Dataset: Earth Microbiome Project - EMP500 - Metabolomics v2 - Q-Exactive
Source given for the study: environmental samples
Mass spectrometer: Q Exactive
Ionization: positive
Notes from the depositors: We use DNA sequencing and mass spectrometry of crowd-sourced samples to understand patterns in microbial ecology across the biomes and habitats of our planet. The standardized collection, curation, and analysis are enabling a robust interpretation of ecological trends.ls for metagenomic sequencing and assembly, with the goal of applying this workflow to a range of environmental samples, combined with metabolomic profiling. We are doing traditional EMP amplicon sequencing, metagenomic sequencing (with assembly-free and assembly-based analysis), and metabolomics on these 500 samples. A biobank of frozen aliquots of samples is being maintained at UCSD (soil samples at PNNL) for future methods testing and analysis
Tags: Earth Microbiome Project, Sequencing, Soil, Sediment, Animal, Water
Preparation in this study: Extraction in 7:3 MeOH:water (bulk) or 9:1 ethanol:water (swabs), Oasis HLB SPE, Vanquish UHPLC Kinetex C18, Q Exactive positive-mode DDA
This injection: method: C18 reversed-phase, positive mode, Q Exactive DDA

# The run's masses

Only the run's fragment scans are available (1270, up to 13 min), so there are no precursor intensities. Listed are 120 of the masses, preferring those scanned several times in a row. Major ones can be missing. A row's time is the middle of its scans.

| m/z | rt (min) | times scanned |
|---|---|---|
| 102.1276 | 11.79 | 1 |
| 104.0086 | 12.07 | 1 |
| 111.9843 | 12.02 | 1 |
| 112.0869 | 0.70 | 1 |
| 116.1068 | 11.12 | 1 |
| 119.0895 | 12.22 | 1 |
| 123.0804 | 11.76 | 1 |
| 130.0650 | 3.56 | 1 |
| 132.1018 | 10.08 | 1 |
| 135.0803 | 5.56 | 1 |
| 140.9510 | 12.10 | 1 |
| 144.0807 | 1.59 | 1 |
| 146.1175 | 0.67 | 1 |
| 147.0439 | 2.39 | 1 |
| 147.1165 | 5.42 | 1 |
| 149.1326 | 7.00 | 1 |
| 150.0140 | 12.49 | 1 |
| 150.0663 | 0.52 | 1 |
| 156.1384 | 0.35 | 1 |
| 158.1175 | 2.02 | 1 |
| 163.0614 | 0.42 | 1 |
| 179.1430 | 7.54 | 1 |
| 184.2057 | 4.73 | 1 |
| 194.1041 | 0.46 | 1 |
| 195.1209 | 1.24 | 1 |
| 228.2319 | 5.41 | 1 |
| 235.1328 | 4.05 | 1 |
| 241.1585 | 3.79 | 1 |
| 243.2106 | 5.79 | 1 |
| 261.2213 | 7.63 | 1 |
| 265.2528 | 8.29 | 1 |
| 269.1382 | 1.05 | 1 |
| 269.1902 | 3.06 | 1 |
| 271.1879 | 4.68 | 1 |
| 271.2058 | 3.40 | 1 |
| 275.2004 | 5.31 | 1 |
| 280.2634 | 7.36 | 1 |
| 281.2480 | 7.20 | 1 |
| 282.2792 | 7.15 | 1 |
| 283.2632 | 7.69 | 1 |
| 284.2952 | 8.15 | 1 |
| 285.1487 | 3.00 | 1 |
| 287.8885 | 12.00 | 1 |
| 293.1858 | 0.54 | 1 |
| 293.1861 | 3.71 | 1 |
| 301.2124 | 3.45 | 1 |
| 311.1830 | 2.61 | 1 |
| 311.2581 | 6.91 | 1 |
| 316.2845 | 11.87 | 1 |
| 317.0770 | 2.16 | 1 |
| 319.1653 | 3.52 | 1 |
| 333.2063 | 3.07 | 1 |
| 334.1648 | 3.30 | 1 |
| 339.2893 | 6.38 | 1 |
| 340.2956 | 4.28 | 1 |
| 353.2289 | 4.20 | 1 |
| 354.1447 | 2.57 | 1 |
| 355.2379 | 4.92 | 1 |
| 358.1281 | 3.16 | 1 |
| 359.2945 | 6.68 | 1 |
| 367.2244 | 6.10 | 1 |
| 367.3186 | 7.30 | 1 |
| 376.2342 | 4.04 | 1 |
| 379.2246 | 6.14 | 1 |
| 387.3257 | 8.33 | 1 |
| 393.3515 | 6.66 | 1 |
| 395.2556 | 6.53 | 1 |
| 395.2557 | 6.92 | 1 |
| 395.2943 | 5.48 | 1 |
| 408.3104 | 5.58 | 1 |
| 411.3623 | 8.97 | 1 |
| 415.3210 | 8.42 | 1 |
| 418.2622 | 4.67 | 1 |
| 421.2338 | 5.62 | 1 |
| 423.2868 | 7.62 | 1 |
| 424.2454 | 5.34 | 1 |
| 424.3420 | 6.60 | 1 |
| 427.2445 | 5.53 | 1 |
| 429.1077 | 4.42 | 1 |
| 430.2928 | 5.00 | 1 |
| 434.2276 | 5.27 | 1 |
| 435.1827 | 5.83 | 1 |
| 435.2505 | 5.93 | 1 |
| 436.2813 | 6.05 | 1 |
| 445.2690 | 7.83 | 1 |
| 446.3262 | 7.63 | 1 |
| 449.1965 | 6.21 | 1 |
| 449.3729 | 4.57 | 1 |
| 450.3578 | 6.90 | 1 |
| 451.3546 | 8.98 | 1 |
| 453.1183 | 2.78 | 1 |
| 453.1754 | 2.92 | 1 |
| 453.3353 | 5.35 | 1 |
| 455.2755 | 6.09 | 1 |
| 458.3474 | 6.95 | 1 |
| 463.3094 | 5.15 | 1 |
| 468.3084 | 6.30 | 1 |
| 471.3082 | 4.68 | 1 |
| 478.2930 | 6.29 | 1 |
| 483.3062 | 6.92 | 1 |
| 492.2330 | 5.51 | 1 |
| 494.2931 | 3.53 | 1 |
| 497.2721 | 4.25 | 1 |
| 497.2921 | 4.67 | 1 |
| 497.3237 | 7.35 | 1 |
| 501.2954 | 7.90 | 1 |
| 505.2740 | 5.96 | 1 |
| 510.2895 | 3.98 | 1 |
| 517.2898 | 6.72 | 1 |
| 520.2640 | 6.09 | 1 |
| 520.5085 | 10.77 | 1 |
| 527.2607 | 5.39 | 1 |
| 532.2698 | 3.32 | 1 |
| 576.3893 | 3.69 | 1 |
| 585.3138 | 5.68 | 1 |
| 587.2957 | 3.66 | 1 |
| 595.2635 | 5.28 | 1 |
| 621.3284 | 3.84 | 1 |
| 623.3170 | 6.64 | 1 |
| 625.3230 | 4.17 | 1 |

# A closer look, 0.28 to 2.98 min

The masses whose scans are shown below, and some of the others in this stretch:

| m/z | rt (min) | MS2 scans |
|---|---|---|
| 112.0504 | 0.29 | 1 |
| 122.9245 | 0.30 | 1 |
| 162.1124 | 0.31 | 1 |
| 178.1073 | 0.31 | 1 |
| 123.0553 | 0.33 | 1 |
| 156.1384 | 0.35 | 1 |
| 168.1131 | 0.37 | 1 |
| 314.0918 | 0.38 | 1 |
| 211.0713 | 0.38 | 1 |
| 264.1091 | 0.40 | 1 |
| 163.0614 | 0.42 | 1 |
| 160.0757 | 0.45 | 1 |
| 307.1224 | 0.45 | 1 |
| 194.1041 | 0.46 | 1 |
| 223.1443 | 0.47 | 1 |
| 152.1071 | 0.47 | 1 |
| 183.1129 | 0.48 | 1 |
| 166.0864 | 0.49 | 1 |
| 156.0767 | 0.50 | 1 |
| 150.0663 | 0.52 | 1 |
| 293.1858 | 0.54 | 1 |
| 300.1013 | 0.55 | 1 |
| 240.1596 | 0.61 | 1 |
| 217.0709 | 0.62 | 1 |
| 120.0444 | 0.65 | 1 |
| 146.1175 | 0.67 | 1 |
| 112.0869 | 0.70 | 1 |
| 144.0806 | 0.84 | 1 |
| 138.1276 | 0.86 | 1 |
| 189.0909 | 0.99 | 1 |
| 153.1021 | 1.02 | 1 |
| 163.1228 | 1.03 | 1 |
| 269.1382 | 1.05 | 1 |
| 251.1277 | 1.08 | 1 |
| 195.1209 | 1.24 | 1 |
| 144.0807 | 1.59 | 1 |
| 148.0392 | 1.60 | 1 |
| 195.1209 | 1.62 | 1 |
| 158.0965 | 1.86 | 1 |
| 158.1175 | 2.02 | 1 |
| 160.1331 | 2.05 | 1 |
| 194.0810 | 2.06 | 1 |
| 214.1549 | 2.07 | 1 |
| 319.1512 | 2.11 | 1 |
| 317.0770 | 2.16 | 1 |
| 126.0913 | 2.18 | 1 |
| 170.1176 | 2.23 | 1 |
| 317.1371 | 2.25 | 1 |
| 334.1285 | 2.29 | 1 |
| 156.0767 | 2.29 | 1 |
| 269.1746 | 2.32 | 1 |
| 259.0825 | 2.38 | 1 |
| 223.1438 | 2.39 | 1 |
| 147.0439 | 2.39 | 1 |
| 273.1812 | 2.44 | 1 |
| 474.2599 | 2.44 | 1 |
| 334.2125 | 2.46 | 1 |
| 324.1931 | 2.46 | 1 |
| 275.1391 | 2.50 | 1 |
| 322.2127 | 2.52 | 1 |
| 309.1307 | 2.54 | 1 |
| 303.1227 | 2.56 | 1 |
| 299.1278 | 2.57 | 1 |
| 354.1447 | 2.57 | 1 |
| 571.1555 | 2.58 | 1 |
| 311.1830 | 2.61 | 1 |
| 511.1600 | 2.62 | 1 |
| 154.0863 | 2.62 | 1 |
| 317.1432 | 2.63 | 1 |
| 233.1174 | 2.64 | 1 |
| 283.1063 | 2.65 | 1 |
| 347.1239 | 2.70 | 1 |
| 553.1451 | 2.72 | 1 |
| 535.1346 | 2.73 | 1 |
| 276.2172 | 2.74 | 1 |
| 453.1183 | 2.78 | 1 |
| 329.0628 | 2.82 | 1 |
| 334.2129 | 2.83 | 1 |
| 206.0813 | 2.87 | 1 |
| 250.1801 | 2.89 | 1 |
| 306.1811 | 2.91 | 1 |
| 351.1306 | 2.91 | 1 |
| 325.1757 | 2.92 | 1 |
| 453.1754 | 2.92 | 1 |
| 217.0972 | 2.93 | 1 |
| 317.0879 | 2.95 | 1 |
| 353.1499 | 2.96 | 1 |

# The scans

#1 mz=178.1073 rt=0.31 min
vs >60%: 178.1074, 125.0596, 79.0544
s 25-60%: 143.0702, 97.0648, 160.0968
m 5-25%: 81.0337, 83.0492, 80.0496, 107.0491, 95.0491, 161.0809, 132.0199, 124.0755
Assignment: Ion C7H16NO4+, likely [M+H]+ of C7H15NO4; structure open. Confidence 0.75.
Candidates for C7H15NO4 [M+H]+, with the chance of each:
- Validamine, NC1CC(CO)C(O)C(O)C1O: 0.16
- something else: 0.84
Assigned peaks:
- 178.1074 C7H16NO4+ (precursor)
- 161.0809 C7H13O4+ (NH3 lost)
- 160.0968 C7H14NO3+ (H2O lost)
- 143.0702 C7H11O3+ (H2O + NH3 lost)
- 125.0596 C7H9O2+ (2 H2O + NH3 lost)
- 124.0755 C7H10NO+ (3 H2O lost)
- 107.0491 C7H7O+
- 97.0648 C6H9O+
- 95.0491 C6H7O+
- 83.0492 C5H7O+
- 81.0337 C5H5O+
- 80.0496 C5H6N+
- 79.0544 C6H7+

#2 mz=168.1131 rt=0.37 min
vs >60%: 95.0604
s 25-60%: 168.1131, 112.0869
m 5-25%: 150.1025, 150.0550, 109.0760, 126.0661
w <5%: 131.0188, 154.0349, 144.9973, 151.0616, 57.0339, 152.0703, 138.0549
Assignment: C8H13N3O, [M+H]+, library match (level 2). SMILES CCC(=O)NCCc1c[nH]cn1.
Assigned peaks:
- 168.1131 C8H14N3O+ (precursor)
- 150.1025 C8H12N3+ (H2O lost)
- 112.0869 C5H10N3+ (piece *NCCc1c[nH]cn1)
- 109.0760 C6H9N2+ (C2H5NO lost)
- 95.0604 C5H7N2+ (piece *CCc1c[nH]cn1)
- 57.0339 C3H5O+ (C5H9N3 lost)

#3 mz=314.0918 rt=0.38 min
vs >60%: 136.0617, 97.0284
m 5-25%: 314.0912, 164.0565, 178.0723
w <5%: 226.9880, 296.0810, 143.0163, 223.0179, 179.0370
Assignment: Formula C11H15N5O4S, ion [M+H]+. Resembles 5'-Deoxy-5'-(methylsulfinyl)adenosine (CS(=O)CC1OC(n2cnc3c(N)ncnc32)C(O)C1O) but not peak for peak; possibly an isomer. (5'-deoxyribonucleosides).
Assigned peaks:
- 314.0912 C11H16N5O4S+ (precursor)
- 178.0723 C7H8N5O+ (C4H8O3S lost)
- 164.0565 C6H6N5O+ (C5H10O3S lost)
- 143.0163 C6H7O2S+ (C5H9N5O2 lost)
- 136.0617 C5H6N5+ (C6H10O4S lost)
- 97.0284 C5H5O2+

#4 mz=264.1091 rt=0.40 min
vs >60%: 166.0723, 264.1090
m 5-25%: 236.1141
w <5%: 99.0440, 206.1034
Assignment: Ion C11H14N5O3+, likely [M+H]+ of C11H13N5O3; structure open. Confidence 0.87.
Assigned peaks:
- 264.1090 C11H14N5O3+ (precursor)
- 236.1141 C10H14N5O2+ (CO lost)
- 166.0723 C6H8N5O+ (C5H6O2 lost)
- 99.0440 C5H7O2+ (C6H7N5O lost)

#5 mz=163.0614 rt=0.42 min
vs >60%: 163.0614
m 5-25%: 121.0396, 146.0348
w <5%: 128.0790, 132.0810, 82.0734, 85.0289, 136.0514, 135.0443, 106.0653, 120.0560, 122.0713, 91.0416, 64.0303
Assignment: Ion C7H7N4O+, likely [M+H]+ of C7H6N4O; structure open. Confidence 0.94.
Candidates for C7H6N4O [M+H]+, with the chance of each:
- 2-amino-4aH-pyrido[2,3-d]pyrimidin-4-one, NC1=NC(=O)C2C=CC=NC2=N1: 0.15
- 2-amino-5-methylpyrrolo[2,3-d]pyrimidin-4-one, CC1=C2C(=O)N=C(N)N=C2N=C1: 0.08
- 2-amino-4aH-pyrido[3,4-d]pyrimidin-4-one, NC1=NC(=O)C2C=CN=CC2=N1: 0.06
- 2-amino-3H-pyrido[4,3-d]pyrimidin-4-one, Nc1nc2ccncc2c(=O)[nH]1: 0.04
- something else: 0.67
Assigned peaks:
- 163.0614 C7H7N4O+ (precursor)
- 146.0348 C7H4N3O+ (NH3 lost)
- 136.0514 C6H6N3O+ (HCN lost)
- 121.0396 C6H5N2O+ (CH2N2 lost)
- 120.0560 C6H6N3+ (HNCO lost)

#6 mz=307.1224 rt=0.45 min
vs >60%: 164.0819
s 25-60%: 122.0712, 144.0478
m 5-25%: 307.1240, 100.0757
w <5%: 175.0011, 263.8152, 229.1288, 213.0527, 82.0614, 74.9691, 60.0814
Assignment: Ion C14H19N4O2S+, likely [M]+ of C14H19N4O2S; structure open. Confidence 0.98. Likely class: Diazines.
Candidates for C14H19N4O2S [M]+, with the chance of each:
- CC(=O)Nc1nc(C)ncc1C[n+]1csc(CCO)c1C (in silico): 0.20
- CC(=O)OCCc1sc[n+](Cc2cnc(C)nc2N)c1C: 0.09
- CC(=O)Nc1ccc(C[n+]2csc(CCO)c2C)c(N)n1: 0.03
- something else: 0.68
Assigned peaks:
- 307.1240 C14H19N4O2S+ (precursor)
- 164.0819 C8H10N3O+ (C6H9NOS lost)
- 144.0478 C6H10NOS+ (C8H9N3O lost)
- 122.0712 C6H8N3+ (C8H11NO2S lost)
- 100.0757 C5H10NO+

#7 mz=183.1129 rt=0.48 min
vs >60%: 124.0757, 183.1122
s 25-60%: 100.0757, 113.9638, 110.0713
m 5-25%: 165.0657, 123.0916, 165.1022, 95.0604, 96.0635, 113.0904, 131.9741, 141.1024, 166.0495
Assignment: Ion formula C9H15N2O2+; adduct and structure open. Confidence 0.97.
Candidates for C9H14N2O2 [M+H]+, with the chance of each:
- CC(=O)NCCCN1CC=CC1=O (in silico): 0.09
- CC#CC(=O)NCCCNC(C)=O (in silico): 0.04
- something else: 0.87
Assigned peaks:
- 183.1122 C9H15N2O2+ (precursor)
- 165.1022 C9H13N2O+ (H2O lost)
- 141.1024 C7H13N2O+ (C2H2O lost)
- 124.0757 C7H10NO+ (C2H5NO lost)
- 123.0916 C7H11N2+ (C2H4O2 lost)
- 100.0757 C5H10NO+ (C4H5NO lost)
- 95.0604 C5H7N2+ (C4H8O2 lost)

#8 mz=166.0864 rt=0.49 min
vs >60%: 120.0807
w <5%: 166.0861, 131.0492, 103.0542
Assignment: Level 2: Phenylalanine | C9H11NO2 | [M+H]+ | NC(Cc1ccccc1)C(=O)O Regioisomers cannot be ruled out by MS2.
Assigned peaks:
- 166.0861 C9H12NO2+ (precursor)
- 131.0492 C9H7O+ (H2O + NH3 lost)
- 120.0807 C8H10N+ (CH2O2 lost)
- 103.0542 C8H7+ (CH5NO2 lost)

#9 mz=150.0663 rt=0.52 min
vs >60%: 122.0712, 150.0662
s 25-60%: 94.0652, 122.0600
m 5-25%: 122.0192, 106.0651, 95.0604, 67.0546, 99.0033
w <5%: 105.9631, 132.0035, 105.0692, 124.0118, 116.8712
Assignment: Ion C7H8N3O+, likely [M+H]+ of C7H7N3O; structure open. Confidence 0.95.
Candidates for C7H7N3O [M+H]+, with the chance of each:
- 3,6-dihydro-1H-pyrrolo[3,2-e][1,4]diazepin-2-one, O=C1CN=Cc2[nH]ccc2N1: 0.08
- 3,7-dihydro-1H-pyrrolo[3,4-e][1,4]diazepin-2-one, O=C1CN=Cc2c[nH]cc2N1: 0.06
- something else: 0.86
Assigned peaks:
- 150.0662 C7H8N3O+ (precursor)
- 122.0712 C6H8N3+ (CO lost)
- 95.0604 C5H7N2+ (C2HNO lost)
- 94.0652 C6H8N+ (CN2O lost)
- 67.0546 C5H7+ (C2HN3O lost)

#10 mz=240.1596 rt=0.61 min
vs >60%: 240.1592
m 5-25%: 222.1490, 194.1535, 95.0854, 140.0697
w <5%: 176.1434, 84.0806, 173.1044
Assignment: Ion C13H22NO3+, likely [M+H]+ of C13H21NO3; structure open. Confidence 0.71.
Assigned peaks:
- 240.1592 C13H22NO3+ (precursor)
- 222.1490 C13H20NO2+ (H2O lost)
- 194.1535 C12H20NO+ (CH2O2 lost)
- 176.1434 C12H18N+ (CH2O2 + H2O lost)
- 140.0697 C7H10NO2+ (C6H12O lost)
- 95.0854 C7H11+ (C6H11NO3 lost)
- 84.0806 C5H10N+ (C8H12O3 lost)

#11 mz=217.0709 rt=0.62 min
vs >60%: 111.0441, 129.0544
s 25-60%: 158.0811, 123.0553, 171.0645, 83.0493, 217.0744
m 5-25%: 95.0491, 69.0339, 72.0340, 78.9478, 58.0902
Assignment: Ion formula C9H13O6+; adduct and structure open. Confidence 0.98.
Assigned peaks:
- 171.0645 C8H11O4+ (CH2O2 lost)
- 129.0544 C6H9O3+ (C3H4O3 lost)
- 111.0441 C6H7O2+ (C3H6O4 lost)
- 95.0491 C6H7O+ (C3H6O5 lost)
- 83.0493 C5H7O+ (C4H6O5 lost)
- 69.0339 C4H5O+ (C5H8O5 lost)

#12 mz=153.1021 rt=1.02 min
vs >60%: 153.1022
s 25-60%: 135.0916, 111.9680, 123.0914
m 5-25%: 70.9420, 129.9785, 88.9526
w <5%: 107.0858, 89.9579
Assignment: Ion C8H13N2O+, likely [M+H]+ of C8H12N2O; structure open. Confidence 0.94. Likely class: Diazines.
Candidates for C8H12N2O [M+H]+, with the chance of each:
- 2-(3,6-dimethylpyrazin-2-yl)ethanol, Cc1cnc(C)c(CCO)n1: 0.10
- 2-(5,6-dimethylpyrazin-2-yl)ethanol, Cc1ncc(CCO)nc1C: 0.06
- Cc1cnc(CCO)c(C)n1 (in silico): 0.03
- something else: 0.81
Assigned peaks:
- 153.1022 C8H13N2O+ (precursor)
- 135.0916 C8H11N2+ (H2O lost)
- 123.0914 C7H11N2+ (CH2O lost)

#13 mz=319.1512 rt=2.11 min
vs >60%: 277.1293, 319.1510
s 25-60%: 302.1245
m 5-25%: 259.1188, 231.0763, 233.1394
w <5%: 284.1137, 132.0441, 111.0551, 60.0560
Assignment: Best ion formula, uncertain: C14H19N6O3+. Confidence 0.77.
Assigned peaks:
- 319.1510 C14H19N6O3+ (precursor)
- 302.1245 C14H16N5O3+ (NH3 lost)
- 284.1137 C14H14N5O2+ (H2O + NH3 lost)
- 277.1293 C13H17N4O3+ (CH2N2 lost)
- 259.1188 C13H15N4O2+ (CH4N2O lost)
- 233.1394 C12H17N4O+ (C2H2N2O2 lost)
- 231.0763 C12H11N2O3+ (C2H8N4 lost)

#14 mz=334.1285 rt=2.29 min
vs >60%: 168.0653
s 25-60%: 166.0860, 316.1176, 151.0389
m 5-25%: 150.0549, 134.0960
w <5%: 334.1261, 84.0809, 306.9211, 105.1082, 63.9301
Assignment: Ion formula C17H20NO6+; adduct and structure open. Confidence 0.99.
Assigned peaks:
- 334.1261 C17H20NO6+ (precursor)
- 316.1176 C17H18NO5+ (H2O lost)
- 168.0653 C8H10NO3+ (C9H10O3 lost)
- 166.0860 C9H12NO2+ (C8H8O4 lost)
- 151.0389 C8H7O3+ (C9H13NO3 lost)
- 150.0549 C8H8NO2+ (C9H12O4 lost)
- 134.0960 C9H12N+

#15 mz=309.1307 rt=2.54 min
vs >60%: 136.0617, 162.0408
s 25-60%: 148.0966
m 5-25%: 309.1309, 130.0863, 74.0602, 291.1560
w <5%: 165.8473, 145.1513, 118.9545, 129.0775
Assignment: Ion C12H17N6O4+, likely [M+H]+ of C12H16N6O4; structure open. Confidence 0.93.
Assigned peaks:
- 309.1309 C12H17N6O4+ (precursor)
- 162.0408 C6H4N5O+ (C6H13NO3 lost)
- 148.0966 C6H14NO3+ (C6H3N5O lost)
- 136.0617 C5H6N5+ (C7H11NO4 lost)
- 130.0863 C6H12NO2+ (C6H5N5O2 lost)
- 74.0602 C3H8NO+

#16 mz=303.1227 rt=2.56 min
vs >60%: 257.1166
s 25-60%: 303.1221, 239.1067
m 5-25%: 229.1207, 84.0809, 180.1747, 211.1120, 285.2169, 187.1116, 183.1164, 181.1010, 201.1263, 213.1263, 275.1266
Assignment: Losses from the precursor: CH2O2 to 257.1166, CH2O2 + H2O to 239.1067. Low-mass fragments fit 84.0809 C5H10N+. Often a marker: 84.0809 (lysine or pipecolate immonium); isomers are possible. No confident formula. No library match.

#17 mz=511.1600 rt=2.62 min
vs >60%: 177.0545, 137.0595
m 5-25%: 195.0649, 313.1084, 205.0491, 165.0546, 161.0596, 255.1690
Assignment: No confident formula. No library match.

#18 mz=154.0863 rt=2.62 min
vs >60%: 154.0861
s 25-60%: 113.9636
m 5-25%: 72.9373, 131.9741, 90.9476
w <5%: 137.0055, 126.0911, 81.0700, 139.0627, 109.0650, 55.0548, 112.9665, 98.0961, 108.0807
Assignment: Ion formula C8H12NO2+; adduct and structure open. Another ion of the same compound would help confirm this.

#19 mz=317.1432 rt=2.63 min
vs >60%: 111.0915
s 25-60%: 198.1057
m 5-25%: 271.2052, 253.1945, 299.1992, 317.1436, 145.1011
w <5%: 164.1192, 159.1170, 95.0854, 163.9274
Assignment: Formula candidates: C16H21N4OS+, score 0.69. Top candidate: [M+H]+ of C16H20N4OS. Under C16H21N4OS+: assigned product ions: 198.1057 C9H16N3S+, 159.1170 C12H15+, 145.1011 C11H13+, 111.0915 C6H11N2+, 95.0854 C7H11+. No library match.

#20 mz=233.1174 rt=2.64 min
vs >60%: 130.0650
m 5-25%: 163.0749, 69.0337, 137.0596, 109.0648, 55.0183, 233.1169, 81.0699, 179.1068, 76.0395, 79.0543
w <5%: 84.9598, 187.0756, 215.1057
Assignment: Best ion formula, uncertain: C14H17O3+. Much of the strong signal is not assigned to this ion.

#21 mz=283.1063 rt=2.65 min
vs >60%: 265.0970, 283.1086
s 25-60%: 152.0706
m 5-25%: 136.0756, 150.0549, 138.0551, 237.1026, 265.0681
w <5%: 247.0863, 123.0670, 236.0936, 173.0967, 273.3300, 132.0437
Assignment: Low-mass fragments fit 152.0706 C8H10NO2+, 138.0551 C7H8NO2+, 136.0756 C8H10NO+. Often a marker: 136.0756 (tyrosine immonium); isomers are possible. No confident formula. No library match.

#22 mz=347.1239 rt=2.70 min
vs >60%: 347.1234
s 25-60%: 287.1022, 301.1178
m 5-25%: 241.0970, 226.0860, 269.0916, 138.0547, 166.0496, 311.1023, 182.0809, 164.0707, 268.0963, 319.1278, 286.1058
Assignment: Ion C17H19N2O6+, likely [M+H]+ of C17H18N2O6; structure open. Confidence 0.81.
Assigned peaks:
- 347.1234 C17H19N2O6+ (precursor)
- 319.1278 C16H19N2O5+ (CO lost)
- 311.1023 C17H15N2O4+ (2 H2O lost)
- 301.1178 C16H17N2O4+ (CH2O2 lost)
- 287.1022 C15H15N2O4+ (C2H4O2 lost)
- 269.0916 C15H13N2O3+ (C2H6O3 lost)
- 268.0963 C16H14NO3+ (CH5NO3 lost)
- 241.0970 C14H13N2O2+ (C3H6O4 lost)
- 226.0860 C14H12NO2+ (C3H7NO4 lost)
- 182.0809 C9H12NO3+ (C8H7NO3 lost)
- 166.0496 C8H8NO3+ (C9H11NO3 lost)
- 164.0707 C9H10NO2+ (C8H9NO4 lost)
- 138.0547 C7H8NO2+

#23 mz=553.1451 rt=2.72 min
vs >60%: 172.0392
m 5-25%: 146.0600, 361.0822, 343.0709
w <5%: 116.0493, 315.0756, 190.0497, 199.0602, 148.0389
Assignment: Formula candidates: C27H25N2O11+, score 0.39. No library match.

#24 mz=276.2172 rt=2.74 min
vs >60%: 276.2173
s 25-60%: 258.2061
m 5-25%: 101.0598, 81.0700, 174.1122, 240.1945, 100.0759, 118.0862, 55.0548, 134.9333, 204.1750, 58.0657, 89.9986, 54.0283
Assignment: Ion C14H30NO4+, likely [M+H]+ of C14H29NO4; structure open. Confidence 0.81.
Assigned peaks:
- 276.2173 C14H30NO4+ (precursor)
- 258.2061 C14H28NO3+ (H2O lost)
- 204.1750 C14H22N+
- 174.1122 C8H16NO3+ (C6H14O lost)
- 118.0862 C5H12NO2+ (C9H18O2 lost)
- 101.0598 C5H9O2+ (C9H21NO2 lost)
- 100.0759 C5H10NO+ (C9H20O3 lost)
- 81.0700 C6H9+
- 58.0657 C3H8N+
- 55.0548 C4H7+

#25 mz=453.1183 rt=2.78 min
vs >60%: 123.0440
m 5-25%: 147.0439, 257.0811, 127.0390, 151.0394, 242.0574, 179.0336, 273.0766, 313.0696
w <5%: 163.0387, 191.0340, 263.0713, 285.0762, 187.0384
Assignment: Ion C24H21O9+, likely [M+H]+ of C24H20O9; structure open. Confidence 0.98. Likely class: Flavonoids.
Candidates for C24H20O9 [M+H]+, with the chance of each:
- Cinchonain-Ib, O=C1CC(c2ccc(O)c(O)c2)c2c(cc(O)c3c2OC(c2ccc(O)c(O)c2)C(O)C3)O1: 0.23
- O=C(C=Cc1ccc(O)c(O)c1)OC1Cc2c(O)cc(O)cc2OC1c1ccc(O)c(O)c1: 0.05
- cinchonain Id, O=C1CC(c2ccc(O)c(O)c2)c2c(O)cc3c(c2O1)CC(O)C(c1ccc(O)c(O)c1)O3: 0.03
- something else: 0.69
Assigned peaks:
- 313.0696 C17H13O6+ (C7H8O3 lost)
- 273.0766 C15H13O5+ (C9H8O4 lost)
- 257.0811 C15H13O4+ (C9H8O5 lost)
- 179.0336 C9H7O4+
- 163.0387 C9H7O3+
- 151.0394 C8H7O3+
- 147.0439 C9H7O2+
- 127.0390 C6H7O3+
- 123.0440 C7H7O2+

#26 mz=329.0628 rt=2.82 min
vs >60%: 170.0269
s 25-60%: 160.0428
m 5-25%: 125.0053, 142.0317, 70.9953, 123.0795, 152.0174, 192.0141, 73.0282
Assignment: Low-mass fragments fit 73.0282 C3H5O2+. Formula candidates: C13H17N2O4S2+, score 0.12. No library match.

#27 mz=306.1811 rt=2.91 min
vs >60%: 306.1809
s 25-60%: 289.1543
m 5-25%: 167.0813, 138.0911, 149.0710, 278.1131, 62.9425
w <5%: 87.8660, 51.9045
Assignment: Best ion formula, uncertain: C16H24N3O3+. Confidence 0.65.
Assigned peaks:
- 306.1809 C16H24N3O3+ (precursor)
- 289.1543 C16H21N2O3+ (NH3 lost)
- 167.0813 C8H11N2O2+ (C8H13NO lost)
- 149.0710 C8H9N2O+ (C8H15NO2 lost)
- 138.0911 C8H12NO+ (C8H12N2O2 lost)

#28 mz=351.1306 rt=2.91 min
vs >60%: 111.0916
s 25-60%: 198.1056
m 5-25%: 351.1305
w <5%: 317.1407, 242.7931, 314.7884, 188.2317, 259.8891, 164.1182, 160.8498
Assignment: Low-mass fragments fit 111.0916 C6H11N2+. Formula candidates: C16H23N4OS2+, score 0.50. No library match.

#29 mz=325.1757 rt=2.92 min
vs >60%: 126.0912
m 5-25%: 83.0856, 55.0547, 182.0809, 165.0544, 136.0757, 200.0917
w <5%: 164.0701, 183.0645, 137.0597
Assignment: Best ion formula, uncertain: C16H25N2O5+. Confidence 0.58.
Assigned peaks:
- 200.0917 C9H14NO4+ (C7H11NO lost)
- 182.0809 C9H12NO3+ (C7H13NO2 lost)
- 165.0544 C9H9O3+ (C7H16N2O2 lost)
- 164.0701 C9H10NO2+ (C7H15NO3 lost)
- 136.0757 C8H10NO+ (C8H15NO4 lost)
- 126.0912 C7H12NO+ (C9H13NO4 lost)
- 83.0856 C6H11+
- 55.0547 C4H7+

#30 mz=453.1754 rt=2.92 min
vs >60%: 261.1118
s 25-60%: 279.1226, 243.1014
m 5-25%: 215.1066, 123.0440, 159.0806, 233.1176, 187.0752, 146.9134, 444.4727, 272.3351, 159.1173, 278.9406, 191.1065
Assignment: Ion C22H29O10+, likely [M+H]+ of C22H28O10; structure open. Confidence 0.76.
Assigned peaks:
- 279.1226 C15H19O5+ (C7H10O5 lost)
- 261.1118 C15H17O4+ (C7H12O6 lost)
- 243.1014 C15H15O3+
- 233.1176 C14H17O3+
- 215.1066 C14H15O2+
- 191.1065 C12H15O2+
- 187.0752 C12H11O2+
- 159.1173 C12H15+
- 159.0806 C11H11O+
- 123.0440 C7H7O2+

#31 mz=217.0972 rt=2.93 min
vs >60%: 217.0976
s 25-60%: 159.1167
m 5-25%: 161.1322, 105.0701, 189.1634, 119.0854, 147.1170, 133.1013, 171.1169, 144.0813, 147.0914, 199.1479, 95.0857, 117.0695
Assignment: Ion formula C12H13N2O2+; adduct and structure open. Another ion of the same compound would help confirm this.

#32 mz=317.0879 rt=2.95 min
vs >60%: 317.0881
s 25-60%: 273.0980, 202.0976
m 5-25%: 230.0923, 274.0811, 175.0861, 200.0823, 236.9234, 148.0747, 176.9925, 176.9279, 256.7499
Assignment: Ion C14H13N4O5+, likely [M+H]+ of C14H12N4O5; structure open. Confidence 0.86.
Assigned peaks:
- 317.0881 C14H13N4O5+ (precursor)
- 273.0980 C13H13N4O3+ (CO2 lost)
- 230.0923 C12H12N3O2+ (C2HNO3 lost)
- 202.0976 C11H12N3O+ (C3HNO4 lost)
- 200.0823 C11H10N3O+ (C3H3NO4 lost)
- 175.0861 C10H11N2O+ (C4H2N2O4 lost)

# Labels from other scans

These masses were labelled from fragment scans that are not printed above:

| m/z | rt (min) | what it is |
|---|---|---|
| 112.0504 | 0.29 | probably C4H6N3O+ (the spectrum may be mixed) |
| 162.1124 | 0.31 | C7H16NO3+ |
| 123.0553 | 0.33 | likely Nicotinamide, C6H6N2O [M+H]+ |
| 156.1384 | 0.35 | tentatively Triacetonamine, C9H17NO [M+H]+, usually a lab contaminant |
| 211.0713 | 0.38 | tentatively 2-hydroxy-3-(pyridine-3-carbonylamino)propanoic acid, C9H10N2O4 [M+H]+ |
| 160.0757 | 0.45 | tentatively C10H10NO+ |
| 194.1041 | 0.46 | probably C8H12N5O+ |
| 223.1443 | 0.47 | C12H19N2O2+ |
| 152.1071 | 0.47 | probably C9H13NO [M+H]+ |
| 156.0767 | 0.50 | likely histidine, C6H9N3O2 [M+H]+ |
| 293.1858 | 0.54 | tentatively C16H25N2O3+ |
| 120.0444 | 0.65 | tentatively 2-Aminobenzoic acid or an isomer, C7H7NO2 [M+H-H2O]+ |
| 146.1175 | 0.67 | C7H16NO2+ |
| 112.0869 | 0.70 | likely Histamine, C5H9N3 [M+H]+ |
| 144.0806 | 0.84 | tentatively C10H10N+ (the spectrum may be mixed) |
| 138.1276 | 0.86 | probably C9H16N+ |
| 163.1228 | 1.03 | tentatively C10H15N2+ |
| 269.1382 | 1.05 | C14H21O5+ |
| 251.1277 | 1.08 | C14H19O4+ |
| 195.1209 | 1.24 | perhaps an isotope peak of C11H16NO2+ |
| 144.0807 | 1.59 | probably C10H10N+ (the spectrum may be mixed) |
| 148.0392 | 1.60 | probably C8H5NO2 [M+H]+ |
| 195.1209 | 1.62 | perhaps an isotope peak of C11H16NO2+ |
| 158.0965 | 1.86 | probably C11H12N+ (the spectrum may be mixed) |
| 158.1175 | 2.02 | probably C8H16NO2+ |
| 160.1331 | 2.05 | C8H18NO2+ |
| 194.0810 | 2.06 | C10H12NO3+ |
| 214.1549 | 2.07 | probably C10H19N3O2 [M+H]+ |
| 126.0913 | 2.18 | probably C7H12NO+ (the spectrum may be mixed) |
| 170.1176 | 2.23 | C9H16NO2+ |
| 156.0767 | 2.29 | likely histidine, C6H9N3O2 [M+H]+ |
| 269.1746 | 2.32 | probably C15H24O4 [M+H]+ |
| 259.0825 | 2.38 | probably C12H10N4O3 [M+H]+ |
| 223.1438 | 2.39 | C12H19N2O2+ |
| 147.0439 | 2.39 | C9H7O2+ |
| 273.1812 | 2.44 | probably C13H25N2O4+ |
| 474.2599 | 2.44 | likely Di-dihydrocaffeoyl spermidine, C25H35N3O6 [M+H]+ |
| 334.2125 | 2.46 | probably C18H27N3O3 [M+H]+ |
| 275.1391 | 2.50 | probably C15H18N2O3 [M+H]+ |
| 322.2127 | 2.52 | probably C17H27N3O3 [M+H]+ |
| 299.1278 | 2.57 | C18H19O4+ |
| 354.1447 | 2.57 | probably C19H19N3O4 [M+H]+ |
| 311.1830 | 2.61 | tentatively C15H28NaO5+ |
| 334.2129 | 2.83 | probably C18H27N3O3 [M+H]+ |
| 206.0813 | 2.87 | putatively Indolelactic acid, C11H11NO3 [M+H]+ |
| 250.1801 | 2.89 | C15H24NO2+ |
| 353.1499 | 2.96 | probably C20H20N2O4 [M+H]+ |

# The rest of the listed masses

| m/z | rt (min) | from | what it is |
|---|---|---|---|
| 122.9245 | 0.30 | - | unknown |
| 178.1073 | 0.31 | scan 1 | probably C7H15NO4 [M+H]+ |
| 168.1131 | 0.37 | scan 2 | putatively CCC(=O)NCCc1c[nH]cn1, C8H13N3O [M+H]+ |
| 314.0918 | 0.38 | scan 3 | tentatively 5'-Deoxy-5'-(methylsulfinyl)adenosine or an isomer, C11H15N5O4S [M+H]+ |
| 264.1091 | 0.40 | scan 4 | probably C11H13N5O3 [M+H]+ |
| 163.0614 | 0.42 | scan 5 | probably C7H6N4O [M+H]+ |
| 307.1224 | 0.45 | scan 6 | probably C14H19N4O2S [M]+ |
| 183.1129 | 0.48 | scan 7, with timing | probably [M+NH4]+ of the molecule that gives 166.0864 (putatively Phenylalanine) |
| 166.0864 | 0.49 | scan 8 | putatively Phenylalanine, C9H11NO2 [M+H]+ |
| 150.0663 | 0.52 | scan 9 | probably C7H7N3O [M+H]+ |
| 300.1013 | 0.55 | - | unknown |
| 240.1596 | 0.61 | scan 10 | probably C13H21NO3 [M+H]+ |
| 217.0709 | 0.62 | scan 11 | C9H13O6+ |
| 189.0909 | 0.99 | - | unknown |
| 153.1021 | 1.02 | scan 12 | probably C8H12N2O [M+H]+ |
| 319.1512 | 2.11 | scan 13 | tentatively C14H19N6O3+ |
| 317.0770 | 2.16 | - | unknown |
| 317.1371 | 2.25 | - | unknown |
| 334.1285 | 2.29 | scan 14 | C17H20NO6+ |
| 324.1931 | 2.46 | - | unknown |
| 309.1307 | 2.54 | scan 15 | probably C12H16N6O4 [M+H]+ |
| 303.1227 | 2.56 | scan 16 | unknown |
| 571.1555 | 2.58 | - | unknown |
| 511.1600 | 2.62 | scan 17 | unknown |
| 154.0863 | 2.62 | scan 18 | probably C8H12NO2+ |
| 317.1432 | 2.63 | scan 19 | unknown |
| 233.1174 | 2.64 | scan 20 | tentatively C14H17O3+ (the spectrum may be mixed) |
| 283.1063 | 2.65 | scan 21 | unknown |
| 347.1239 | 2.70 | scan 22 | probably C17H18N2O6 [M+H]+ |
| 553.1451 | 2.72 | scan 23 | unknown |
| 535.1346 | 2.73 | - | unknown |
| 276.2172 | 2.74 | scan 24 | probably C14H29NO4 [M+H]+ |
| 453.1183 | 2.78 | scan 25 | probably C24H20O9 [M+H]+ |
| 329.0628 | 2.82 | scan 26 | unknown |
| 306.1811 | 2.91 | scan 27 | tentatively C16H24N3O3+ |
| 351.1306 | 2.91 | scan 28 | unknown |
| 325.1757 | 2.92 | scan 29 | tentatively C16H25N2O5+ |
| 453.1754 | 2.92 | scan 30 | probably C22H28O10 [M+H]+ |
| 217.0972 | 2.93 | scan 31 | probably C12H13N2O2+ |
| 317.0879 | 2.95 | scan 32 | probably C14H12N4O5 [M+H]+ |

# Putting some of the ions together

- At 0.49 min, 2 masses probably come from one molecule, putatively Phenylalanine (C9H11NO2): 166.0864 [M+H]+ and 183.1129 [M+NH4]+.